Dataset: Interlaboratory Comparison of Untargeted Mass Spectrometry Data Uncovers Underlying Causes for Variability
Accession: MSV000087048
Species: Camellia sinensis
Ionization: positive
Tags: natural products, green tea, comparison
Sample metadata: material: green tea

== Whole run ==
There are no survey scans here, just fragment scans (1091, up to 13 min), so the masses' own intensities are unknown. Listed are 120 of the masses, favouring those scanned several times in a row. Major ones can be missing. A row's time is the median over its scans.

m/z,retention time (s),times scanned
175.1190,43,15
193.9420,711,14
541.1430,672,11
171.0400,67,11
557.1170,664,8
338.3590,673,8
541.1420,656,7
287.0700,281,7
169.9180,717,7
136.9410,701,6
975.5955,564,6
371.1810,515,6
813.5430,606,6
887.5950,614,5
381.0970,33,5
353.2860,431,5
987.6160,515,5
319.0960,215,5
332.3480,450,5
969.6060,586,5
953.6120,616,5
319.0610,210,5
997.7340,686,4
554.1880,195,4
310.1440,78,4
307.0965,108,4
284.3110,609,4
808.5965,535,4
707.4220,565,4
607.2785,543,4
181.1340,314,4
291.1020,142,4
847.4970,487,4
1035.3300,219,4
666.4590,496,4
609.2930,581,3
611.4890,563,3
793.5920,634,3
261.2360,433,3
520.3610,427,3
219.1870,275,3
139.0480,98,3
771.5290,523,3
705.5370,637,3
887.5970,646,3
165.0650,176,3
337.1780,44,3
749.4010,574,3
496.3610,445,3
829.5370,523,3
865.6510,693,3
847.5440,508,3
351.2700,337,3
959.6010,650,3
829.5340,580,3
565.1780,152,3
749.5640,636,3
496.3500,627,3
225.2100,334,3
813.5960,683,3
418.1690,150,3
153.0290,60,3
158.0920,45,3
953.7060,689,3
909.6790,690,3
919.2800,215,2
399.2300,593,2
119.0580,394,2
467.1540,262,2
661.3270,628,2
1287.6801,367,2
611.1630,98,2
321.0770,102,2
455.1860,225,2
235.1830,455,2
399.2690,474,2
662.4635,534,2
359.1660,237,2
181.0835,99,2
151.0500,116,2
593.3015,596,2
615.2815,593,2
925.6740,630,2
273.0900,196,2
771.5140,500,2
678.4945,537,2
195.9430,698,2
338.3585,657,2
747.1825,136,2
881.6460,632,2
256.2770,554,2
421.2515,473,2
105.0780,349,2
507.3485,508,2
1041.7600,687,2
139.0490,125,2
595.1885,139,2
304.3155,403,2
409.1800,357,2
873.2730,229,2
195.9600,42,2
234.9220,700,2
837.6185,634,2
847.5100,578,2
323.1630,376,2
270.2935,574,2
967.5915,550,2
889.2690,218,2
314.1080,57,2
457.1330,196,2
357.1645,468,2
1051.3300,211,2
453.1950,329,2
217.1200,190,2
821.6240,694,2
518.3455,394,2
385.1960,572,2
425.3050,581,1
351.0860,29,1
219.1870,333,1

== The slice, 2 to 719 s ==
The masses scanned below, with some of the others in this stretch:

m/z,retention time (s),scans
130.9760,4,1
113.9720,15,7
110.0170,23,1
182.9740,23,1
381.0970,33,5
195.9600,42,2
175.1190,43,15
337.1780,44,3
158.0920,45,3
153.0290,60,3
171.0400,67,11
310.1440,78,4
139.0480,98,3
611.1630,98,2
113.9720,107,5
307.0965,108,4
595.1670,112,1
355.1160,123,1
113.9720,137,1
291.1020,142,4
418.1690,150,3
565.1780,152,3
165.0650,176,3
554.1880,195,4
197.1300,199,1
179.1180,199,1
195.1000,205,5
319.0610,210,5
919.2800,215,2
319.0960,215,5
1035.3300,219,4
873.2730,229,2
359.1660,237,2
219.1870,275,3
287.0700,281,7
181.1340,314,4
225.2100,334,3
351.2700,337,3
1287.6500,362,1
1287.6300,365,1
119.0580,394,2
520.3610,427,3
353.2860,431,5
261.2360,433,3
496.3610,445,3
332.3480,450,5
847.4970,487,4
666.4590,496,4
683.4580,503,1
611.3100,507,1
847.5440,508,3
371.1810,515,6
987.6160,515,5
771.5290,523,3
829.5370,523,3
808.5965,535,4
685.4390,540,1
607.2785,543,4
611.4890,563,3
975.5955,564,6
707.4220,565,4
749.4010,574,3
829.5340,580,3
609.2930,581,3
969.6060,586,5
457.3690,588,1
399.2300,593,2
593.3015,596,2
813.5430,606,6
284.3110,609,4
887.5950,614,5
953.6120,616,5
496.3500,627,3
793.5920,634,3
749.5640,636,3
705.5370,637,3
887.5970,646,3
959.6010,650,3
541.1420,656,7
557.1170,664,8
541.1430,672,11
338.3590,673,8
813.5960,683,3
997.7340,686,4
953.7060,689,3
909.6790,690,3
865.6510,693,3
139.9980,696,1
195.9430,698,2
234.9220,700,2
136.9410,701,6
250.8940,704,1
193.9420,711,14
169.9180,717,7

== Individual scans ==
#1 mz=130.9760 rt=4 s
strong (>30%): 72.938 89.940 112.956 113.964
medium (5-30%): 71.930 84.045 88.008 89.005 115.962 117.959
Reads as inorganic or metal-containing ion.

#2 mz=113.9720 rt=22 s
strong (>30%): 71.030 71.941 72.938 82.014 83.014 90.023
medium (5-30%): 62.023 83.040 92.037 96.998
Reads as inorganic or metal-containing ion. This scan alone may not settle the call.

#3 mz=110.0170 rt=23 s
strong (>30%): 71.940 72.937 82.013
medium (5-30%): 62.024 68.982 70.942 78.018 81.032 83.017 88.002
Reads as inorganic or metal-containing ion. This scan alone may not settle the call.

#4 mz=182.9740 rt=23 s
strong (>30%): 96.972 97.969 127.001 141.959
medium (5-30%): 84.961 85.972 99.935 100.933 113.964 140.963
Reads as inorganic or metal-containing ion.

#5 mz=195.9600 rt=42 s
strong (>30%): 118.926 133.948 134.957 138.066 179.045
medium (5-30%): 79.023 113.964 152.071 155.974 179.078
Probably not a sample metabolite as such: chromium adduct ion, CrCH8N2O4S+.

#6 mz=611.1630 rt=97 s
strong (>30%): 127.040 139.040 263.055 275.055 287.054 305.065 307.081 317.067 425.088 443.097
Best ion formula, uncertain: C27H31O16+. This scan alone may not settle the call.

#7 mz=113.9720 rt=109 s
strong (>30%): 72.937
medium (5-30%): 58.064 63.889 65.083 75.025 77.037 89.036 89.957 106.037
Reads as inorganic or metal-containing ion. This scan alone may not settle the call.

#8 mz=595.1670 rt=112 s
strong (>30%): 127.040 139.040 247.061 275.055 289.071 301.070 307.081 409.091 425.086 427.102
Best ion formula, uncertain: C27H31O15+. This scan alone may not settle the call.
Structure candidates for C27H31O15 [M]+, most likely first: Cyanidin-3-O-rutinoside, CC1OC(OCC2OC(Oc3cc4c(O)cc(O)cc4[o+]c3-c3ccc(O)c(O)c3)C(O)C(O)C2O)C(O)C(O)C1O 24%; none of these 76%

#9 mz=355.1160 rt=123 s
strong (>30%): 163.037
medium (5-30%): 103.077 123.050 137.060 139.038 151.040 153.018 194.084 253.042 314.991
Best ion formula, uncertain: C20H19O6+.

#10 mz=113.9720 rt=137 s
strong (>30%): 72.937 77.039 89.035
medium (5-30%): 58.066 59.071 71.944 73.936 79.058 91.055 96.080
Reads as inorganic or metal-containing ion. This scan alone may not settle the call.

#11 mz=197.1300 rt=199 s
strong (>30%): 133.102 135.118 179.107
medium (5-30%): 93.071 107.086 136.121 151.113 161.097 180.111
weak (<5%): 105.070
Best ion formula, uncertain: C10H17N2O2+.

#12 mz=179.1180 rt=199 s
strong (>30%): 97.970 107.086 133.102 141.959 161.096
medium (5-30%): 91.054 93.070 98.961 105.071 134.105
Ion formula C10H15N2O+; adduct and structure open.

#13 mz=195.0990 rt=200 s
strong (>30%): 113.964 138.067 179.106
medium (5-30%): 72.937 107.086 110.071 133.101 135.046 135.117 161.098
Best ion formula, uncertain: C9H16NaO3+. This spectrum alone may not be enough to confirm it.

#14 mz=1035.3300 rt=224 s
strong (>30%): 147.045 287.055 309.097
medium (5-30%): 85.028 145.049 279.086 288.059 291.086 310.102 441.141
Best ion formula, uncertain: C48H59O25+.

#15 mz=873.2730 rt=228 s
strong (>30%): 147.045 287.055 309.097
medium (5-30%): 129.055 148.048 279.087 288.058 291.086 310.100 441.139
Best ion formula, uncertain: C42H49O20+. Another ion of the same compound would help confirm this.

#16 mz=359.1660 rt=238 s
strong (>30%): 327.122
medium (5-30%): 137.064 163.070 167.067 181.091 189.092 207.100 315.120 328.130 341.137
Reads as metal adduct ion.

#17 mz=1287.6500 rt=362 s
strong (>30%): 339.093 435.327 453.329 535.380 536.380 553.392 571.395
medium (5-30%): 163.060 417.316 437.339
Best ion formula, uncertain: C63H99O27+. This scan alone may not settle the call.

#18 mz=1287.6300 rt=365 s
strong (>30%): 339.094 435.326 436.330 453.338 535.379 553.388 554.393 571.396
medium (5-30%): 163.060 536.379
Ion formula C63H99O27+; adduct and structure open.

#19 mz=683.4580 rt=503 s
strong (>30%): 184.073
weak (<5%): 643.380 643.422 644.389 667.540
Reads as siloxane background ion. This scan alone may not settle the call.

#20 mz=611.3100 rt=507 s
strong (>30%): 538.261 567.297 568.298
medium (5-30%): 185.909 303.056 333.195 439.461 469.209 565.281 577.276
Reads as siloxane background ion. This scan alone may not settle the call.

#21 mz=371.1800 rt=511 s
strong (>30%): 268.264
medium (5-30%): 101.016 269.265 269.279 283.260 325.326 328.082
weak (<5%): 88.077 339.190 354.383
Reads as siloxane background ion. This scan alone may not settle the call.

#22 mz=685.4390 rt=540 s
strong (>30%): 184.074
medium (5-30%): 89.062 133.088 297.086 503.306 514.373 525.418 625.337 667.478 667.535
Reads as siloxane background ion. This scan alone may not settle the call.

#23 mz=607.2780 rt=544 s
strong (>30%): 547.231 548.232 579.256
Reads as siloxane background ion. This scan alone may not settle the call.

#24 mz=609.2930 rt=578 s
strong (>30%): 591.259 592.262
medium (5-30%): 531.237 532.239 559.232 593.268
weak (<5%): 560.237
Reads as siloxane background ion. This scan alone may not settle the call.

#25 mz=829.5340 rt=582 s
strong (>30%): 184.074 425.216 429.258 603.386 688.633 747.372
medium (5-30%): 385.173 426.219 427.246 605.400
Reads as siloxane background ion. This scan alone may not settle the call.

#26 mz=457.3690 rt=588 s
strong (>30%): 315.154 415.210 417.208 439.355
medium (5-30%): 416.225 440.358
Best ion formula, uncertain: C30H49O3+. This scan alone may not settle the call.

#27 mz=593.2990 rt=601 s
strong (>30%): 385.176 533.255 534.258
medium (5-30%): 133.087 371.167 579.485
Reads as siloxane background ion. This scan alone may not settle the call.

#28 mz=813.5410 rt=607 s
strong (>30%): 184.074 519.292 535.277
Reads as siloxane background ion. This scan alone may not settle the call.

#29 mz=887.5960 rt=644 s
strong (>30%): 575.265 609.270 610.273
Reads as siloxane background ion. This scan alone may not settle the call.

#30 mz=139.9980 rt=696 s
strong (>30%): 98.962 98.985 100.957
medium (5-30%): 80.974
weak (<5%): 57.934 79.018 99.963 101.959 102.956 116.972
Reads as inorganic or metal-containing ion.

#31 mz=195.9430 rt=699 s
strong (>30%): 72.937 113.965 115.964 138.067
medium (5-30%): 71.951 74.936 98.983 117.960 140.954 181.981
Reads as inorganic or metal-containing ion.

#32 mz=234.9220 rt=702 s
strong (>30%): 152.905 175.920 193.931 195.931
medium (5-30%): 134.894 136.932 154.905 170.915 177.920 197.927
Reads as inorganic or metal-containing ion.

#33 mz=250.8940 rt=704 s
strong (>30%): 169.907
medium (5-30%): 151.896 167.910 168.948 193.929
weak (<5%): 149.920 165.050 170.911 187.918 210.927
Reads as inorganic or metal-containing ion.

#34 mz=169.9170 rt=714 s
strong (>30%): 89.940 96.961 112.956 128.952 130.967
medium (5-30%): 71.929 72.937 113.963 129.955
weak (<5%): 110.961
Reads as inorganic or metal-containing ion.

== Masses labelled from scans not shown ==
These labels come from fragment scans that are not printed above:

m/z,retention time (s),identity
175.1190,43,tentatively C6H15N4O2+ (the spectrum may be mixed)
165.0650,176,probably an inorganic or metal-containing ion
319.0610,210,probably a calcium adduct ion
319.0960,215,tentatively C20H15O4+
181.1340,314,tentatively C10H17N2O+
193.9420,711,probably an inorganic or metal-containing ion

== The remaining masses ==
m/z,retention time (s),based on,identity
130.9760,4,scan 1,probably an inorganic or metal-containing ion
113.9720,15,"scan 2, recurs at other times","probably an inorganic or metal-containing ion (perhaps background, or a peak's tail)"
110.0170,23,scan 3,probably an inorganic or metal-containing ion
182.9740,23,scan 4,probably an inorganic or metal-containing ion
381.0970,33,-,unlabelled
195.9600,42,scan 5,probably a chromium adduct ion
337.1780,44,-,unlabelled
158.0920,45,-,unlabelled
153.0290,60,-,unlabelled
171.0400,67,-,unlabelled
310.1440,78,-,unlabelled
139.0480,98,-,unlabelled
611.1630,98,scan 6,tentatively C27H31O16+
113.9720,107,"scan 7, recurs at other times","probably an inorganic or metal-containing ion (perhaps background, or a peak's tail)"
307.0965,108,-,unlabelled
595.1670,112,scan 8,tentatively C27H31O15+
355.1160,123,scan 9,tentatively C20H19O6+
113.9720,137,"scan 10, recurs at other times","probably an inorganic or metal-containing ion (perhaps background, or a peak's tail)"
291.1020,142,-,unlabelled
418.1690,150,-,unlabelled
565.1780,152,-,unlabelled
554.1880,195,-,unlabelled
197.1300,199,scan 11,tentatively C10H17N2O2+
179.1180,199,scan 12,probably C10H15N2O+
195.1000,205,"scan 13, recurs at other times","tentatively C9H16NaO3+ (perhaps background, or a peak's tail)"
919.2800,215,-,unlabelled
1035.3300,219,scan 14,tentatively C48H59O25+
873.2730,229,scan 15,tentatively C42H49O20+
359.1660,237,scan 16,probably a metal adduct ion
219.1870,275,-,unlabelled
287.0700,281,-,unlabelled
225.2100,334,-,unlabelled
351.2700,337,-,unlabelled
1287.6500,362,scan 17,tentatively C63H99O27+
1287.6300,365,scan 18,probably C63H99O27+
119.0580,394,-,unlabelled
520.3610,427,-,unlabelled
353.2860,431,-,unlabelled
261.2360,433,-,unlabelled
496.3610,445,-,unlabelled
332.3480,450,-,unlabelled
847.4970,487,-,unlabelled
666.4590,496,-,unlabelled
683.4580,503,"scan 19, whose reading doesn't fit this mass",unlabelled
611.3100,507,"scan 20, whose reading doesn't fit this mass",unlabelled
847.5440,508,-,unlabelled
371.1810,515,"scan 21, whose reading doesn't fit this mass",unlabelled
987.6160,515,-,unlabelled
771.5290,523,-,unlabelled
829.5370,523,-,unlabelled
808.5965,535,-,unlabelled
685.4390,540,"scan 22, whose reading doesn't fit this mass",unlabelled
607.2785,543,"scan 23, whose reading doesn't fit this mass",unlabelled
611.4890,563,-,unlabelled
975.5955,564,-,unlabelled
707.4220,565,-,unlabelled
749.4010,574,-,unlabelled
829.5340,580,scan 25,probably a siloxane background ion
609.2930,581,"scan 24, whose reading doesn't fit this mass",unlabelled
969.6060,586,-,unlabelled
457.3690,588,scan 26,tentatively C30H49O3+
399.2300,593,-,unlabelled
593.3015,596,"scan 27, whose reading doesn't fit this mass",unlabelled
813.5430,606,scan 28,probably a siloxane background ion
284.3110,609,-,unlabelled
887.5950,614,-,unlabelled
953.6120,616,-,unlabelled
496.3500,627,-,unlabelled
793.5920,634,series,"likely an ethoxylated polymer, in a series 44.026 Da apart in neutral mass"
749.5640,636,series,"likely an ethoxylated polymer, in a series 44.026 Da apart in neutral mass"
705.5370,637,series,"likely an ethoxylated polymer, in a series 44.026 Da apart in neutral mass"
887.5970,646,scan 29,probably a siloxane background ion
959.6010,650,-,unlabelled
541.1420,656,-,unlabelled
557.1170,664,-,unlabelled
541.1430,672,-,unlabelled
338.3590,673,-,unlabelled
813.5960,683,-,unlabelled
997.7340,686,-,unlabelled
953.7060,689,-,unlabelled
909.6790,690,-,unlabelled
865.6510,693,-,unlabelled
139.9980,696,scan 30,probably an inorganic or metal-containing ion
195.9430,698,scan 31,probably an inorganic or metal-containing ion
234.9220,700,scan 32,probably an inorganic or metal-containing ion
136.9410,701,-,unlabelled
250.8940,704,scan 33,probably an inorganic or metal-containing ion
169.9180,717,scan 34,probably an inorganic or metal-containing ion